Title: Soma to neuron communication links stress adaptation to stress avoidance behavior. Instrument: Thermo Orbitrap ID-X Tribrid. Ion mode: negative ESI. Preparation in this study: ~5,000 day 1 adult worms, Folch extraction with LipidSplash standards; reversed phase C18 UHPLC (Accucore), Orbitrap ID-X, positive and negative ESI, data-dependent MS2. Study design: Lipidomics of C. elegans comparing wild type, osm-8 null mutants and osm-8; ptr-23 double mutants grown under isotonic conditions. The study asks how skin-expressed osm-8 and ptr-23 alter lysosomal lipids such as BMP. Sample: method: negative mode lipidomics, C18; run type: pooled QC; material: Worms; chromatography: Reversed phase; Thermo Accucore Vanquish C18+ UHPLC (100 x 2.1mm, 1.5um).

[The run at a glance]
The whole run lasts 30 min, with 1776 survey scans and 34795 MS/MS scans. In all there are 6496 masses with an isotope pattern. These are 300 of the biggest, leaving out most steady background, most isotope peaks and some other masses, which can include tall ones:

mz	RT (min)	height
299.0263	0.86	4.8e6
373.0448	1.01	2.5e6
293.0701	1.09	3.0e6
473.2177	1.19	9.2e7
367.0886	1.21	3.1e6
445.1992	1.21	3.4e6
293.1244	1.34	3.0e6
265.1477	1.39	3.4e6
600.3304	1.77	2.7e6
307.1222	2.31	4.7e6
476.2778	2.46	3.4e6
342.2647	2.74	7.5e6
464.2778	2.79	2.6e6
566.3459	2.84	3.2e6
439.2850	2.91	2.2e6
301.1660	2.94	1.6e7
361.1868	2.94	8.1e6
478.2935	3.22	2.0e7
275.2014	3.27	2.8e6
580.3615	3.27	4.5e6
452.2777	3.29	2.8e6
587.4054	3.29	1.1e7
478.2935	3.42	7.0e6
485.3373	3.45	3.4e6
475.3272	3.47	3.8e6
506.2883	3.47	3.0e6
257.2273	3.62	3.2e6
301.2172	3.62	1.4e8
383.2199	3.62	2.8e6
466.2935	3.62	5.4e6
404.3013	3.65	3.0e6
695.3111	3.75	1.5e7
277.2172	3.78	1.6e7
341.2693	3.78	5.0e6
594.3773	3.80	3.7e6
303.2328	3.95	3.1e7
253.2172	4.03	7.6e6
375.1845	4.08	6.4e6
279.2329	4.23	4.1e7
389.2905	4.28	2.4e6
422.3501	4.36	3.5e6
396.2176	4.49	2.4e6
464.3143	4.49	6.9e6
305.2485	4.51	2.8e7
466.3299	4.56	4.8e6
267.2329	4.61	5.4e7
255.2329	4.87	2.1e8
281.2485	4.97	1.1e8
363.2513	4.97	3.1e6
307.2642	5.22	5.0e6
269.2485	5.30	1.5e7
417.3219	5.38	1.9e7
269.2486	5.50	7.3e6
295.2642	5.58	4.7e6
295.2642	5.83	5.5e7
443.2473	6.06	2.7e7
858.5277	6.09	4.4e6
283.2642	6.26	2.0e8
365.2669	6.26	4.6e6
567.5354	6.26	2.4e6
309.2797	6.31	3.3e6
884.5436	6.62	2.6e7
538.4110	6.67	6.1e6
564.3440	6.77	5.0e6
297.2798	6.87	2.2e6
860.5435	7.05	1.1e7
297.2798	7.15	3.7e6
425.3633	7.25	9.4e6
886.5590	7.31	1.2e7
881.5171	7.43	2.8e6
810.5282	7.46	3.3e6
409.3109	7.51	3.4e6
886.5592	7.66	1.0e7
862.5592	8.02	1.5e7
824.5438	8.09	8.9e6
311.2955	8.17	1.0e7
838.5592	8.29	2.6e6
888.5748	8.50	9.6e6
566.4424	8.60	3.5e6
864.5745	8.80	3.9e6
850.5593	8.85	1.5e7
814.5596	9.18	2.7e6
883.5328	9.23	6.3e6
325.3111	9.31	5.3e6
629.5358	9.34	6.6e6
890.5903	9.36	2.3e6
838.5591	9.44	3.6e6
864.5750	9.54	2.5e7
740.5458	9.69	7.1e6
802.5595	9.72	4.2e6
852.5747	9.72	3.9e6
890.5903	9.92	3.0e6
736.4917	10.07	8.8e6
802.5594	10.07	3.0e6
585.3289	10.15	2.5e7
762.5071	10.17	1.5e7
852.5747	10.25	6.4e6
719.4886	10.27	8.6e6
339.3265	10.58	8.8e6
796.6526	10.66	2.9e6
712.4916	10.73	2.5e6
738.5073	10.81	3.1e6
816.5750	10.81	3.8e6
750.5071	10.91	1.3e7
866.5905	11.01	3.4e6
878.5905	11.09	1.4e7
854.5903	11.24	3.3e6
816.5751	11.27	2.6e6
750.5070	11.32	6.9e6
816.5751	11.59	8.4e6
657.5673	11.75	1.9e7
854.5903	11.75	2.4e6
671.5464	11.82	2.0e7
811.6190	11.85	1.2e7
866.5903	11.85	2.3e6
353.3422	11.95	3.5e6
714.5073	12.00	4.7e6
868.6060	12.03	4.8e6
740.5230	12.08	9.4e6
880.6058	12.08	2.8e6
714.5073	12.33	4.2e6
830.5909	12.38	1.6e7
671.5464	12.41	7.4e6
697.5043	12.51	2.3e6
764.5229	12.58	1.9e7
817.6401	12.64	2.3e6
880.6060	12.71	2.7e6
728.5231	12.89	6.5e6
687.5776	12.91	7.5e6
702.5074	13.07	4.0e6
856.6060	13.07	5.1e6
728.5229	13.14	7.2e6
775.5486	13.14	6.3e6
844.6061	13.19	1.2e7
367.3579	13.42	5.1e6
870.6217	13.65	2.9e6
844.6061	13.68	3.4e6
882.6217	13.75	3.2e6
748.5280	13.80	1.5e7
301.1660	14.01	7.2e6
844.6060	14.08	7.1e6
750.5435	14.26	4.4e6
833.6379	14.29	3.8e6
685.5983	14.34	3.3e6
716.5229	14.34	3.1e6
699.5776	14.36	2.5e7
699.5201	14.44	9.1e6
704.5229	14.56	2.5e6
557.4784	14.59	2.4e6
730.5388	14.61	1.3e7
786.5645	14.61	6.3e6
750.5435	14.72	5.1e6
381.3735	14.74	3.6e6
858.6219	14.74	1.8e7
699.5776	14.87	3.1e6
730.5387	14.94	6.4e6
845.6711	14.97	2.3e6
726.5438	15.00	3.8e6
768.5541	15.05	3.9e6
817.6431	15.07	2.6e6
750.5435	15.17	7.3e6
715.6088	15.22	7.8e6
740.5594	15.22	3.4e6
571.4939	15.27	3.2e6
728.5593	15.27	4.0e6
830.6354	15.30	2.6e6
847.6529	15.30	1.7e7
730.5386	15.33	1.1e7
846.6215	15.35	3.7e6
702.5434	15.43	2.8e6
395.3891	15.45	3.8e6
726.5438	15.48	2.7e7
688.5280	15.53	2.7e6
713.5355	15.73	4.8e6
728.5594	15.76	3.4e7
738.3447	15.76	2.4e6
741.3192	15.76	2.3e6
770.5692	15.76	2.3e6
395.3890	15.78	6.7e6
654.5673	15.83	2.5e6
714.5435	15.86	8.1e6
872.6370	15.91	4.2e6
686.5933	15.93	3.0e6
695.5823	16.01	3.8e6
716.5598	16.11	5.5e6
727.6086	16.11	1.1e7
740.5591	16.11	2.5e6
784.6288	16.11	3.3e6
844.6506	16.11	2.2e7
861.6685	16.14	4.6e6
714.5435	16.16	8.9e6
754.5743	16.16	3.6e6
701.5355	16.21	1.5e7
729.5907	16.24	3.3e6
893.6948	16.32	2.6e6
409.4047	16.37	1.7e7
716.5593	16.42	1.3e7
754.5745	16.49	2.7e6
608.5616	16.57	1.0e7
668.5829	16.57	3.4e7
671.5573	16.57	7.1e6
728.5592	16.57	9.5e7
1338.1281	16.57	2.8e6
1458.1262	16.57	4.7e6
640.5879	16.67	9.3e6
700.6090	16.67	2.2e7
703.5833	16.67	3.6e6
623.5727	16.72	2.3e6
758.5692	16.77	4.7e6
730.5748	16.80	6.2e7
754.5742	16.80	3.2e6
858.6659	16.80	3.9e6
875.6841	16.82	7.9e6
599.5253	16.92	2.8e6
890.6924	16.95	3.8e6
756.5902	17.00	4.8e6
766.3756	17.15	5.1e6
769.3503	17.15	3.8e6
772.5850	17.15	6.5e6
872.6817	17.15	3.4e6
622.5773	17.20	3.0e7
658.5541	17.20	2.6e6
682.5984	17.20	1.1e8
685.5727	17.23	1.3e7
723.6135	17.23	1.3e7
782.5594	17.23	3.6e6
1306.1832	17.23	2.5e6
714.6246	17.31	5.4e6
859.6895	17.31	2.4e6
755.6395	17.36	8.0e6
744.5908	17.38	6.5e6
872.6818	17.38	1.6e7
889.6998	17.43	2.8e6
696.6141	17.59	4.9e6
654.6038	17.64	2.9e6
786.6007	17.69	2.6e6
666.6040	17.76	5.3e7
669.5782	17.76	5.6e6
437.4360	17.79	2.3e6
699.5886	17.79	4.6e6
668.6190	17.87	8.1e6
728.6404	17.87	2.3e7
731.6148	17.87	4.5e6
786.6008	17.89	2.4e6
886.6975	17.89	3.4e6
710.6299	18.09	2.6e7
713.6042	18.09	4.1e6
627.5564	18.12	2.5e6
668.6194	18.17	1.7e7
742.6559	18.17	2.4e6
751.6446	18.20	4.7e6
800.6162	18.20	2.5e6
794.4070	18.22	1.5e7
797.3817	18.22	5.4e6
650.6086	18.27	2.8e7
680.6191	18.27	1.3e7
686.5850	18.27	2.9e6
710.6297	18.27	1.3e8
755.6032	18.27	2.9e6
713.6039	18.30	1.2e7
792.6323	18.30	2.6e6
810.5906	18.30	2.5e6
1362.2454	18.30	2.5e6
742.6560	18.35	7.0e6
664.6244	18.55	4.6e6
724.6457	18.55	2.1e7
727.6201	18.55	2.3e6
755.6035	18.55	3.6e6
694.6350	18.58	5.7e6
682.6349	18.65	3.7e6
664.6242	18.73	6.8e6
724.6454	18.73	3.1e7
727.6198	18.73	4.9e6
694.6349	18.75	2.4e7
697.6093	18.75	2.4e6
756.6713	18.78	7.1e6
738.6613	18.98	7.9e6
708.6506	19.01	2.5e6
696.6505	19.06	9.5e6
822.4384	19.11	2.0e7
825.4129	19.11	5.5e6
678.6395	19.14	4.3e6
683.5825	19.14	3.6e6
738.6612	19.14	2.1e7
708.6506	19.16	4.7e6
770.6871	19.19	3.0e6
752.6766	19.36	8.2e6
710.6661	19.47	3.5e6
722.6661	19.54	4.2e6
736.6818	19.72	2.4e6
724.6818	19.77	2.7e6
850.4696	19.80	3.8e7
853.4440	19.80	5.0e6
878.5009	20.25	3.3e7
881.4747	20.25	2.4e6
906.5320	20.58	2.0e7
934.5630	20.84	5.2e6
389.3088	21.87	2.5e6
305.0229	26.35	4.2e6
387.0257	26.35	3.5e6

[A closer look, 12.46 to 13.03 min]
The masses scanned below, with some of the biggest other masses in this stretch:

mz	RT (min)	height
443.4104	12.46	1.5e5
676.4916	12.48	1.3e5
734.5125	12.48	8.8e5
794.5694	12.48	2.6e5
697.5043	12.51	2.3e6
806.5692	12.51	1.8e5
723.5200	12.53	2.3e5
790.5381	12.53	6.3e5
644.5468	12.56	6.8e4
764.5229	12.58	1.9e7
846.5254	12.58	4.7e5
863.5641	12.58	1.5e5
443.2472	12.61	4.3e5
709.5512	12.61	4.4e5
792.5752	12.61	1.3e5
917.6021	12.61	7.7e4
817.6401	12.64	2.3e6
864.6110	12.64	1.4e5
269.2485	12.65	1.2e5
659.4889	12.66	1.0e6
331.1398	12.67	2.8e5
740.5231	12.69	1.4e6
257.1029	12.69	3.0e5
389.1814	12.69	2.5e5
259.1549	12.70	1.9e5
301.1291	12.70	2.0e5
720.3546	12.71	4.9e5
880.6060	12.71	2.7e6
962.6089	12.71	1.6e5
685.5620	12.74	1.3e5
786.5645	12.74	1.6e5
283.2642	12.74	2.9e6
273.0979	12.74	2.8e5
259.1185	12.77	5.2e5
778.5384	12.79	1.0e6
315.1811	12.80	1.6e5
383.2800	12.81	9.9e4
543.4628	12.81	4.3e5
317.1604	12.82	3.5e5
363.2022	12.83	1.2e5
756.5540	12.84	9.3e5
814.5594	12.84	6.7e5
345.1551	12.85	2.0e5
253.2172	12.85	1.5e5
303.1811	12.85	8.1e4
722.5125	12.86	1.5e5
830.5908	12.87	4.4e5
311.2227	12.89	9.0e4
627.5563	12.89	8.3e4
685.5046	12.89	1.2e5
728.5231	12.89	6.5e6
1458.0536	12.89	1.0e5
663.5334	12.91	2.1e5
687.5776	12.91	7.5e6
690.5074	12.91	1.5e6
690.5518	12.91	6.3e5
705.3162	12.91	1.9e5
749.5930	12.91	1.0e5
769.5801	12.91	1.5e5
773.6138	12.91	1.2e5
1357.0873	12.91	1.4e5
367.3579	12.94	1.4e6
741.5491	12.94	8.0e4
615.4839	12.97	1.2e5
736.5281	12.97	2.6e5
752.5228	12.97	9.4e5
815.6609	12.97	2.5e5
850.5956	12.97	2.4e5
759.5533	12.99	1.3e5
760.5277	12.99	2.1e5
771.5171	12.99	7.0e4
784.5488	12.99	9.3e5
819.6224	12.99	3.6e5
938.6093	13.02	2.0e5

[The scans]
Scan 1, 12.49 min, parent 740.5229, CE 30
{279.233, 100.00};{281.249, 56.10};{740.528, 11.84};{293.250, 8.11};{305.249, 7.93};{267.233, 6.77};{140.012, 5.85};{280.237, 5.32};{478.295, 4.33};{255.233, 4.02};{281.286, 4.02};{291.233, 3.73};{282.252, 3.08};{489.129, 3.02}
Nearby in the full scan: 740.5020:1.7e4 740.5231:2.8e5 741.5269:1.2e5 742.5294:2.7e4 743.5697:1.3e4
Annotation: [M-H]- of PE 18:1_18:2, C41H76NO8P (rule-based lipid annotation).
Assigned peaks:
740.528 = precursor
478.295 = C23H45NO7P-
305.249 = C20H33O2-
281.286 = C19H37O-
281.249 = C18H33O2-
279.233 = C18H31O2-
267.233 = C17H31O2-
255.233 = C16H31O2-
140.012 = C2H7NO4P-

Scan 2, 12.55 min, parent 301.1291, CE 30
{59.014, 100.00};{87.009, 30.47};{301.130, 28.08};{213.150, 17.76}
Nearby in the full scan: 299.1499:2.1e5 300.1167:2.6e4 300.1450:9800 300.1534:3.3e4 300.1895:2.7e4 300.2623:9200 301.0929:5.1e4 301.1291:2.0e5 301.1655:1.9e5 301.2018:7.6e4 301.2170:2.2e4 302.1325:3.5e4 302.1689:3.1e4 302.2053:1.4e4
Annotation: Composition C14H21O7-; not identified further.
Assigned peaks:
301.130 = precursor
213.150 = C12H21O3- (loss of C2O4)
87.009 = C3H3O3-
59.014 = C2H3O2-

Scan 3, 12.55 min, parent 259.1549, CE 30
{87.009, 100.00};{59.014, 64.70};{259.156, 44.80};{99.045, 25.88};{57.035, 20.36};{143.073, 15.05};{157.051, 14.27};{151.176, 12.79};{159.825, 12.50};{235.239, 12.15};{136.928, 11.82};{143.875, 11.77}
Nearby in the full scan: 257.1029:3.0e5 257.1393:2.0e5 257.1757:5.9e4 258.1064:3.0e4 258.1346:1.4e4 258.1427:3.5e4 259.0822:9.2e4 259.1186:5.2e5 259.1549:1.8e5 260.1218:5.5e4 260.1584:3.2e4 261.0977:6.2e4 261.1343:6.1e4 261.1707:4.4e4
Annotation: Composition C13H23O5-; not identified further.
Assigned peaks:
259.156 = precursor
157.051 = C7H9O4-
99.045 = C5H7O2-
87.009 = C3H3O3-
59.014 = C2H3O2-
57.035 = C3H5O-

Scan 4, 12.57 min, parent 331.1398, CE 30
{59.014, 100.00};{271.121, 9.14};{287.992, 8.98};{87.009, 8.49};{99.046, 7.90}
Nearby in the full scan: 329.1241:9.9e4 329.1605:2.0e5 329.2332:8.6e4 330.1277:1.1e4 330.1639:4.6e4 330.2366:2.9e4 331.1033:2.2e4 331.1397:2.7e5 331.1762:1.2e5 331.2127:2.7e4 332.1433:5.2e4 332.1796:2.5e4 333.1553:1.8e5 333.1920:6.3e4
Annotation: Composition C15H23O8-; not identified further.
Assigned peaks:
99.046 = C5H7O2-
87.009 = C3H3O3-
59.014 = C2H3O2-

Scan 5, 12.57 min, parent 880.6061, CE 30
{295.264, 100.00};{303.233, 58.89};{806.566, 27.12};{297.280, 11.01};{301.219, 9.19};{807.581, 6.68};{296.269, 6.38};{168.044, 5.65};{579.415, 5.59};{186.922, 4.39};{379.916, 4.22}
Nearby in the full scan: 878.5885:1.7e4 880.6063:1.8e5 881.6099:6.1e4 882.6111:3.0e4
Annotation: Level 3: PC 19:1_20:4 | C47H84NO8P | [M+CH3COO]-.
Assigned peaks:
303.233 = C20H31O2-
297.280 = C19H37O2-
295.264 = C19H35O2-
168.044 = C4H11NO4P-

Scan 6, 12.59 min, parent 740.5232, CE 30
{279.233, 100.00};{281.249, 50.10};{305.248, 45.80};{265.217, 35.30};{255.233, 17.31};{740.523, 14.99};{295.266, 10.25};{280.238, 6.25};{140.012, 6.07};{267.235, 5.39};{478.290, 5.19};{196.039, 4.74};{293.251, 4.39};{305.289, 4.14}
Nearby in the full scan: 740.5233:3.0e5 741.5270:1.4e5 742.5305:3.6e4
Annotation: PE 36:3, C41H76NO8P, [M-H]-; phosphatidylethanolamine by its class-specific fragments.
Assigned peaks:
740.523 = precursor
305.248 = C20H33O2-
281.249 = C18H33O2-
279.233 = C18H31O2-
265.217 = C17H29O2-
255.233 = C16H31O2-
196.039 = C5H11NO5P-
140.012 = C2H7NO4P-

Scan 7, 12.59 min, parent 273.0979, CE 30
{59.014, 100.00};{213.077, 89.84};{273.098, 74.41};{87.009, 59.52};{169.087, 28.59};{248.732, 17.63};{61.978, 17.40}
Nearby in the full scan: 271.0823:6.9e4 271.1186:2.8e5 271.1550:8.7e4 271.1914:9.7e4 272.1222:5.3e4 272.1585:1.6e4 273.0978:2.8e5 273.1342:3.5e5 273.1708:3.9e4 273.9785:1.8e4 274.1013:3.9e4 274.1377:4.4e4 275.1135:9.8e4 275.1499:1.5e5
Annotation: Composition C12H17O7-; not identified further.
Assigned peaks:
273.098 = precursor
213.077 = C10H13O5- (loss of C2H4O2)
169.087 = C9H13O3-
87.009 = C3H3O3-
59.014 = C2H3O2-

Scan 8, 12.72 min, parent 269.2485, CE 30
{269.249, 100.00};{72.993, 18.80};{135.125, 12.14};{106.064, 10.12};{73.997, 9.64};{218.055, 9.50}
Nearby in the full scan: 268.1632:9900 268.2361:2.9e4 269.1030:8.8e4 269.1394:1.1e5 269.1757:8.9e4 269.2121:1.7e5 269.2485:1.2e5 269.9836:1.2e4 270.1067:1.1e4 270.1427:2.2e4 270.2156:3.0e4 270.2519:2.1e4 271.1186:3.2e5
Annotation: Composition C17H33O2-; not identified further. Possibly formed in the source. The spectrum may be mixed.

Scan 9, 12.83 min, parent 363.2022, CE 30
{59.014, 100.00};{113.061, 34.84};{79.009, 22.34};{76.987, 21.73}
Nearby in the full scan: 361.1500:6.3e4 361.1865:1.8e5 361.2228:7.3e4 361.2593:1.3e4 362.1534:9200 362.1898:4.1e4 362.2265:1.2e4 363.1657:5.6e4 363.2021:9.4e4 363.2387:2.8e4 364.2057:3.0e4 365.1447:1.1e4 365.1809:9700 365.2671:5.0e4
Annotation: Composition C17H31O8-; not identified further.
Assigned peaks:
113.061 = C6H9O2-
59.014 = C2H3O2-

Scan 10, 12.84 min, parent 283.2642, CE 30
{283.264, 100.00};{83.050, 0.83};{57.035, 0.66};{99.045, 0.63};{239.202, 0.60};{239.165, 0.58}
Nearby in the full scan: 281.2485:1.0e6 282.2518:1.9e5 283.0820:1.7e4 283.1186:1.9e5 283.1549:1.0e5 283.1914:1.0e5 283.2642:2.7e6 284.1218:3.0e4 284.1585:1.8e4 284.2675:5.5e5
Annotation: Composition C18H35O2-; not identified further. Class: Fatty Acyls. Possibly formed in the source.
Assigned peaks:
283.264 = precursor
239.202 = C15H27O2- (loss of C3H8)
99.045 = C5H7O2-
83.050 = C5H7O-
57.035 = C3H5O-

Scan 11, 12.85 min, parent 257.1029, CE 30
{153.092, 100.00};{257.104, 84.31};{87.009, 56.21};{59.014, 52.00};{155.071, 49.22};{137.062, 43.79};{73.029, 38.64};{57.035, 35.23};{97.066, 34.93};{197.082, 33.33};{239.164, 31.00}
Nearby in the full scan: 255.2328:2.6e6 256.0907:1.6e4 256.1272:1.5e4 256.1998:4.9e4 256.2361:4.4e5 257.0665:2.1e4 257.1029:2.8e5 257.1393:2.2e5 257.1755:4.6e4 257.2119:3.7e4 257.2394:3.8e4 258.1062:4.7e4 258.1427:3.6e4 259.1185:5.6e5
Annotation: Composition C12H17O6-; not identified further.
Assigned peaks:
257.104 = precursor
197.082 = C10H13O4- (loss of C2H4O2)
155.071 = C8H11O3-
153.092 = C9H13O2-
137.062 = C8H9O2-
97.066 = C6H9O-
87.009 = C3H3O3-
73.029 = C3H5O2-
59.014 = C2H3O2-
57.035 = C3H5O-

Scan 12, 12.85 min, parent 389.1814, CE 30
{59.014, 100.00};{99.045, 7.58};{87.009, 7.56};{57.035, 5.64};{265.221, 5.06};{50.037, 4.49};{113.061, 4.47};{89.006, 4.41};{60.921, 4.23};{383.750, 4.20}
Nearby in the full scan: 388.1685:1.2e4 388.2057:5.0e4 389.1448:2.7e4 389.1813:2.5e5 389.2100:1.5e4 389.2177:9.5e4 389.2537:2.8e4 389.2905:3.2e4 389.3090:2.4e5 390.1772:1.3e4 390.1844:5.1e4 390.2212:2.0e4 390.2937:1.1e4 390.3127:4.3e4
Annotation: Composition C18H29O9-; not identified further.
Assigned peaks:
113.061 = C6H9O2-
99.045 = C5H7O2-
87.009 = C3H3O3-
59.014 = C2H3O2-
57.035 = C3H5O-

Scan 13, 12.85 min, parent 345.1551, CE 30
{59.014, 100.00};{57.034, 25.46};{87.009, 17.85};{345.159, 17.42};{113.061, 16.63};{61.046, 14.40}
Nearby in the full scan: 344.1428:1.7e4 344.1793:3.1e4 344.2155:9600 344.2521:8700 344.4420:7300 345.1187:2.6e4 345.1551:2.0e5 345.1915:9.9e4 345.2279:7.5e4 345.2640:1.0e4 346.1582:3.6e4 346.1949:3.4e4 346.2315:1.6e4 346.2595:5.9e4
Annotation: Composition C16H25O8-; not identified further.
Assigned peaks:
345.159 = precursor
113.061 = C6H9O2-
87.009 = C3H3O3-
59.014 = C2H3O2-
57.034 = C3H5O-

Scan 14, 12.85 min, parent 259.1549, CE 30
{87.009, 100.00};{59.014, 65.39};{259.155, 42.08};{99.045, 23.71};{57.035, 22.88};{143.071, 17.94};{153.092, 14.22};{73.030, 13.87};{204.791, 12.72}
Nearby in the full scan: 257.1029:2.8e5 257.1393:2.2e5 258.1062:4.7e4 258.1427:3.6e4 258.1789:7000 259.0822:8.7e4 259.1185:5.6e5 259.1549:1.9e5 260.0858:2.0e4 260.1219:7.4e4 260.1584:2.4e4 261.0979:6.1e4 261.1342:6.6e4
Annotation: Composition C13H23O5-; not identified further.
Assigned peaks:
259.155 = precursor
153.092 = C9H13O2-
143.071 = C7H11O3-
99.045 = C5H7O2-
87.009 = C3H3O3-
73.030 = C3H5O2-
59.014 = C2H3O2-
57.035 = C3H5O-

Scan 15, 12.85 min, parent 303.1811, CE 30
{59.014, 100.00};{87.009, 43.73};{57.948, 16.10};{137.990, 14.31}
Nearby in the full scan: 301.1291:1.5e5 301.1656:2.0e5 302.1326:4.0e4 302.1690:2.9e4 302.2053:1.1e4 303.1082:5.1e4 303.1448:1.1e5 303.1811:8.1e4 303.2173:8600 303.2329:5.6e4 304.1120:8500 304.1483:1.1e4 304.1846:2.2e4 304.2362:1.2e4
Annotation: Composition C15H27O6-; not identified further.
Assigned peaks:
87.009 = C3H3O3-
59.014 = C2H3O2-

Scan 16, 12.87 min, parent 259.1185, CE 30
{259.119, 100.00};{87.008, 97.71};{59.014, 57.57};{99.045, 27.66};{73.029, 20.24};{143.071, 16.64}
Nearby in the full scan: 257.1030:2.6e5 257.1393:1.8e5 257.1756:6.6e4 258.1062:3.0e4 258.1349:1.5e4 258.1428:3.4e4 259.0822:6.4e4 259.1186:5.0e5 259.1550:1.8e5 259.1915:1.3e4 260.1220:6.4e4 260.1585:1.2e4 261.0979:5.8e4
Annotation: Composition C12H19O6-; not identified further.
Assigned peaks:
259.119 = precursor
143.071 = C7H11O3-
99.045 = C5H7O2-
87.008 = C3H3O3-
73.029 = C3H5O2-
59.014 = C2H3O2-

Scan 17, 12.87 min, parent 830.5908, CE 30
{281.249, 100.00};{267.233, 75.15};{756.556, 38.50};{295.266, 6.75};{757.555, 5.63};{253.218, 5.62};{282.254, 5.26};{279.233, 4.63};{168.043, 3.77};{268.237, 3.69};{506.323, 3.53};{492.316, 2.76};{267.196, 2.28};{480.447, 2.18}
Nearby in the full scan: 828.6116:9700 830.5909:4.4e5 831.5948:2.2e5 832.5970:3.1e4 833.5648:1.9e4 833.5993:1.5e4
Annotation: phosphatidylcholine; PC 17:1_18:1; C43H82NO8P; [M+CH3COO]-.
Assigned peaks:
756.556 = C42H79NO8P- (loss of C3H6O2)
281.249 = C18H33O2-
279.233 = C18H31O2-
267.233 = C17H31O2-
253.218 = C16H29O2-

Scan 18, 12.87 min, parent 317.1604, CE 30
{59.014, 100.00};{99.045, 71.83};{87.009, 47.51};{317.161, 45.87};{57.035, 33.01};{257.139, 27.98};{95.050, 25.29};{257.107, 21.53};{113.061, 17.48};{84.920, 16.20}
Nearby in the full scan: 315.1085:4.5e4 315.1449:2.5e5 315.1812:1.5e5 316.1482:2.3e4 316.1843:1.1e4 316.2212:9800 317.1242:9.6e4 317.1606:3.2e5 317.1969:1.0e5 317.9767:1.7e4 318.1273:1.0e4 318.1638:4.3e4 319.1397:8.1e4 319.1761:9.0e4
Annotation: Composition C15H25O7-; not identified further.
Assigned peaks:
317.161 = precursor
257.139 = C13H21O5- (loss of C2H4O2)
113.061 = C6H9O2-
99.045 = C5H7O2-
95.050 = C6H7O-
87.009 = C3H3O3-
59.014 = C2H3O2-
57.035 = C3H5O-

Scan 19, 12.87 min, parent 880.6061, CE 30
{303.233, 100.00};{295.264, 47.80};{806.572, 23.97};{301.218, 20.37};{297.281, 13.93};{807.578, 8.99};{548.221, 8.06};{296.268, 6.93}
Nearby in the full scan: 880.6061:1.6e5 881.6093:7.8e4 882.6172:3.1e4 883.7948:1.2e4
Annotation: PC 19:1_20:4, C47H84NO8P, [M+CH3COO]-; phosphatidylcholine by its class-specific fragments.
Assigned peaks:
806.572 = C46H81NO8P- (loss of C3H6O2)
303.233 = C20H31O2-
301.218 = C20H29O2-
295.264 = C19H35O2-

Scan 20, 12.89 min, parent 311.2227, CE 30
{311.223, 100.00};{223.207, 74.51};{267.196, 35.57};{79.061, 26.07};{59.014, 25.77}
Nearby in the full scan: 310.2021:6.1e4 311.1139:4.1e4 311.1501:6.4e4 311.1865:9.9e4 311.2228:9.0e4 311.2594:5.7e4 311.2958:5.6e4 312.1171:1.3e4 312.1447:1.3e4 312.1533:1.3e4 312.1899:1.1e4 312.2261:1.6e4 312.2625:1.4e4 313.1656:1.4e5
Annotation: Composition C18H31O4-; not identified further.
Assigned peaks:
311.223 = precursor
267.196 = C16H27O3- (loss of C2H4O)
223.207 = C15H27O- (loss of C3H4O3)
59.014 = C2H3O2-

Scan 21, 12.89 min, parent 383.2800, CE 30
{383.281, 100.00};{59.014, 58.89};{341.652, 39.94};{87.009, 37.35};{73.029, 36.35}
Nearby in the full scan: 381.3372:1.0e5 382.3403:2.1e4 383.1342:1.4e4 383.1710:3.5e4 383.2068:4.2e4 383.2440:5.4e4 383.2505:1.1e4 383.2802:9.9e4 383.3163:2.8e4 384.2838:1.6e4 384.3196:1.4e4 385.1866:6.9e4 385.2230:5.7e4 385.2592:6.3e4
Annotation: Composition C22H39O5-; not identified further.
Assigned peaks:
383.281 = precursor
87.009 = C3H3O3-
73.029 = C3H5O2-
59.014 = C2H3O2-

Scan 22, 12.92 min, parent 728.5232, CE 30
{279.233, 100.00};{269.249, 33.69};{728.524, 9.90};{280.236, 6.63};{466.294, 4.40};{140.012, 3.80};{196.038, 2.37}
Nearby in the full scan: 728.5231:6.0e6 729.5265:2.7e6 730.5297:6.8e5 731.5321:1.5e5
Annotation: The fragments point to phosphatidylethanolamine: PE 17:0_18:2, C40H76NO8P, [M-H]-.
Assigned peaks:
728.524 = precursor
466.294 = C22H45NO7P-
279.233 = C18H31O2-
269.249 = C17H33O2-

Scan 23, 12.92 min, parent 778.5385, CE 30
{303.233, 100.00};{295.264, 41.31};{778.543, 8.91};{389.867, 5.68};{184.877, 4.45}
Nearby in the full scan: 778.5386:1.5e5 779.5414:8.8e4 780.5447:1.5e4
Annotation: Composition C44H77NO8P-; not identified further. Class: Glycerophospholipids.
Assigned peaks:
778.543 = precursor
303.233 = C20H31O2-
295.264 = C19H35O2-

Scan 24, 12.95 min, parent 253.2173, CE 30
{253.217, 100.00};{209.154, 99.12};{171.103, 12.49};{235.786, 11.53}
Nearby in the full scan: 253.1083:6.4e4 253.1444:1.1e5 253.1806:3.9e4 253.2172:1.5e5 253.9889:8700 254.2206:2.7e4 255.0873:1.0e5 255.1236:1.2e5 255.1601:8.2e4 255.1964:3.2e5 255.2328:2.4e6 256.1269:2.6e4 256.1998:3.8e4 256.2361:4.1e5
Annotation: Composition C16H29O2-; not identified further. Possibly formed in the source.
Assigned peaks:
253.217 = precursor
209.154 = C13H21O2- (loss of C3H8)

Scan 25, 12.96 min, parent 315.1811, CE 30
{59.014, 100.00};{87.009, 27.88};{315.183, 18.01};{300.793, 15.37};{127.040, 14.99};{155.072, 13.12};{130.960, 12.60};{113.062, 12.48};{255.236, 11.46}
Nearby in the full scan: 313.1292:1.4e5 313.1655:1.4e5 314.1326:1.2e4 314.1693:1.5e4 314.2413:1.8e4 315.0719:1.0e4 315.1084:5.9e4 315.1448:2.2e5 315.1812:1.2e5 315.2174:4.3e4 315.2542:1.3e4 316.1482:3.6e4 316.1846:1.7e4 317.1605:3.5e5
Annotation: Composition C16H27O6-; not identified further.
Assigned peaks:
315.183 = precursor
155.072 = C8H11O3-
127.040 = C6H7O3-
113.062 = C6H9O2-
87.009 = C3H3O3-
59.014 = C2H3O2-

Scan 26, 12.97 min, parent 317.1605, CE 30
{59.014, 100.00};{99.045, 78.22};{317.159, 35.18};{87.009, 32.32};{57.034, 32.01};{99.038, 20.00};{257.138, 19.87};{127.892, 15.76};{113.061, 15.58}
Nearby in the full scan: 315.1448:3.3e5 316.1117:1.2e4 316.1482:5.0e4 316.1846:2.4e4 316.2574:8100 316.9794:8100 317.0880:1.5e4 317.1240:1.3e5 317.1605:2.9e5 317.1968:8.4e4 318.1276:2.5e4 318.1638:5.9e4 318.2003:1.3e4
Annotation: Composition C15H25O7-; not identified further.
Assigned peaks:
317.159 = precursor
113.061 = C6H9O2-
99.045 = C5H7O2-
87.009 = C3H3O3-
59.014 = C2H3O2-
57.034 = C3H5O-

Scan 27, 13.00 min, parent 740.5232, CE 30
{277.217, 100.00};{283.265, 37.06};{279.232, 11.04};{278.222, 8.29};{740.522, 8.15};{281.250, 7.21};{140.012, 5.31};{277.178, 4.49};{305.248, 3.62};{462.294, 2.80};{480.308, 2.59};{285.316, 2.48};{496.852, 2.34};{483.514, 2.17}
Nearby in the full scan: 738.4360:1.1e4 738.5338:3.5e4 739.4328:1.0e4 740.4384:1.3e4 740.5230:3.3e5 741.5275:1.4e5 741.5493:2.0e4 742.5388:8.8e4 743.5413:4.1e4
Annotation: [M-H]- of PE 18:0_18:3, C41H76NO8P (rule-based lipid annotation). Double-bond positions are not determined.
Assigned peaks:
740.522 = precursor
283.265 = C18H35O2-
279.232 = C18H31O2-
277.217 = C18H29O2-
140.012 = C2H7NO4P-

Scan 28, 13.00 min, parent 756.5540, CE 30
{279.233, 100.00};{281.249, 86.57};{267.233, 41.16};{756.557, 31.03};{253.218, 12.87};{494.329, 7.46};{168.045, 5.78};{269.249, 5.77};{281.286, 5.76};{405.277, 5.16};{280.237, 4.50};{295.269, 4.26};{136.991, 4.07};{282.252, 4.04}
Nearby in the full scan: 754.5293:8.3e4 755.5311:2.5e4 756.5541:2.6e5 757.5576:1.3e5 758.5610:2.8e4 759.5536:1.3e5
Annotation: Likely formula C42H80NO8P ([M-H]-, ion C42H79NO8P-). Class: Glycerophospholipids.
Assigned peaks:
756.557 = precursor
405.277 = C21H42O5P-
281.286 = C19H37O-
281.249 = C18H33O2-
279.233 = C18H31O2-
269.249 = C17H33O2-
267.233 = C17H31O2-
168.045 = C11H6NO-

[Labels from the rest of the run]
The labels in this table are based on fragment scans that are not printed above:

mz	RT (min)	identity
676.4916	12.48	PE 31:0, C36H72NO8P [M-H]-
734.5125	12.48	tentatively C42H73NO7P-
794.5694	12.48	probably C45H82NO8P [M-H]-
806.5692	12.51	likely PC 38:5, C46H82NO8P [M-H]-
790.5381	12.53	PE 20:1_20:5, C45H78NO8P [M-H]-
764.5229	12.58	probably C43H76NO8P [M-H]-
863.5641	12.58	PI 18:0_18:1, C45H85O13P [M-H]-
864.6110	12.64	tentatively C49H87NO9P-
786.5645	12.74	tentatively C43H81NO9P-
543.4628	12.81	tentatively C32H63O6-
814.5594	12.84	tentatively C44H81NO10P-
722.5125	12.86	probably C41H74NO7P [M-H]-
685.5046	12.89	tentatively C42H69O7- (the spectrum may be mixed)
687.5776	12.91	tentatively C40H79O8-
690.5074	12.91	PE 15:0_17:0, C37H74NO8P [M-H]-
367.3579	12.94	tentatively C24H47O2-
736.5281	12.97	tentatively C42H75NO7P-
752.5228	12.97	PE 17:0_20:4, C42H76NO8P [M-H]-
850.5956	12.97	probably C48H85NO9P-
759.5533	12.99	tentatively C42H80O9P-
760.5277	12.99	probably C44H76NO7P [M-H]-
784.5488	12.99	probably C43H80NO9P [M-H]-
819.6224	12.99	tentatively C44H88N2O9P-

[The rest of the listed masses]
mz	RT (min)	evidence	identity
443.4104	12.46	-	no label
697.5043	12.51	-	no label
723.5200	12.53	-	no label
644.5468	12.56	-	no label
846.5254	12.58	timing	probably [M-H+CH3COONa]- of the molecule that gives 764.5229 (C43H76NO8P)
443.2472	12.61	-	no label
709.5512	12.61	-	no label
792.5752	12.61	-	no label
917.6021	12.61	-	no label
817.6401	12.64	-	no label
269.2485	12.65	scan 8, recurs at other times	probably C17H33O2- (the spectrum may be mixed) (perhaps background, or a peak's tail)
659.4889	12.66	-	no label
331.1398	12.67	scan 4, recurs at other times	C15H23O8- (perhaps background, or a peak's tail)
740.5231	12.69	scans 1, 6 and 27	PE 18:1_18:2, C41H76NO8P [M-H]-
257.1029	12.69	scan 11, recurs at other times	C12H17O6- (perhaps background, or a peak's tail)
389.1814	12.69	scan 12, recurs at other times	C18H29O9- (perhaps background, or a peak's tail)
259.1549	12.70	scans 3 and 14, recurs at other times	C13H23O5- (perhaps background, or a peak's tail)
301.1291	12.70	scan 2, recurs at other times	C14H21O7- (perhaps background, or a peak's tail)
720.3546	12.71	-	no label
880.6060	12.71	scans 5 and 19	PC 19:1_20:4, C47H84NO8P [M+CH3COO]-
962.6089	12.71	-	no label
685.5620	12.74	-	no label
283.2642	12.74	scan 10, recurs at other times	C18H35O2- (perhaps background, or a peak's tail)
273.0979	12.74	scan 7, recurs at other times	C12H17O7- (perhaps background, or a peak's tail)
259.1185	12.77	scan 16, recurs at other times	C12H19O6- (perhaps background, or a peak's tail)
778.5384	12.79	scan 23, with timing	C44H77NO8P-, though it may just be [M+Na-2H]- of the molecule that gives 756.5540 (C42H80NO8P)
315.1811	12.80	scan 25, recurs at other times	C16H27O6- (perhaps background, or a peak's tail)
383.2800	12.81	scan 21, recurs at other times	C22H39O5- (perhaps background, or a peak's tail)
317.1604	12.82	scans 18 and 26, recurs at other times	C15H25O7- (perhaps background, or a peak's tail)
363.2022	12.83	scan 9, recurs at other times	C17H31O8- (perhaps background, or a peak's tail)
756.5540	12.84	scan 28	probably C42H80NO8P [M-H]-
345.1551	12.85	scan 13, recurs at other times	C16H25O8- (perhaps background, or a peak's tail)
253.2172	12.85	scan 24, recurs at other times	C16H29O2- (perhaps background, or a peak's tail)
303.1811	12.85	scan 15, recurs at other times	C15H27O6- (perhaps background, or a peak's tail)
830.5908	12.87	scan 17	PC 17:1_18:1, C43H82NO8P [M+CH3COO]-
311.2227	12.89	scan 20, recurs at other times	C18H31O4- (perhaps background, or a peak's tail)
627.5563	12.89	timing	probably [M-H]- of the molecule that gives 687.5776 (tentatively C38H76O6)
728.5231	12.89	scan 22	PE 17:0_18:2, C40H76NO8P [M-H]-
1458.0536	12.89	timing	probably [2M-H]- of the molecule that gives 728.5231 (PE 17:0_18:2)
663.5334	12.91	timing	probably [M+Cl]- of the molecule that gives 687.5776 (tentatively C38H76O6)
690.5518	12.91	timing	probably [M+NO3]- of the molecule that gives 687.5776 (tentatively C38H76O6)
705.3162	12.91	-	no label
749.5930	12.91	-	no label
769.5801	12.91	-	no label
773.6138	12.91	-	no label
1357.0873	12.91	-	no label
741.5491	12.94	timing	probably [M+CF3COO]- of the molecule that gives 687.5776 (tentatively C38H76O6)
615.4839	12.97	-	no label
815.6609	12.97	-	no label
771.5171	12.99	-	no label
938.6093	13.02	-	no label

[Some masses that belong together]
- At 12.58 min, 2 masses probably come from one molecule, C43H76NO8P: 764.5229 [M-H]- and 846.5254 [M-H+CH3COONa]-.
- At 12.89 min, 2 masses probably come from one molecule, PE 17:0_18:2 (C40H76NO8P): 728.5231 [M-H]- and 1458.0536 [2M-H]-.
- At 12.91 min, 5 masses probably come from one molecule, C38H76O6: 687.5776 [M+CH3COO]-, 627.5563 [M-H]-, 663.5334 [M+Cl]-, 690.5518 [M+NO3]- and 741.5491 [M+CF3COO]-.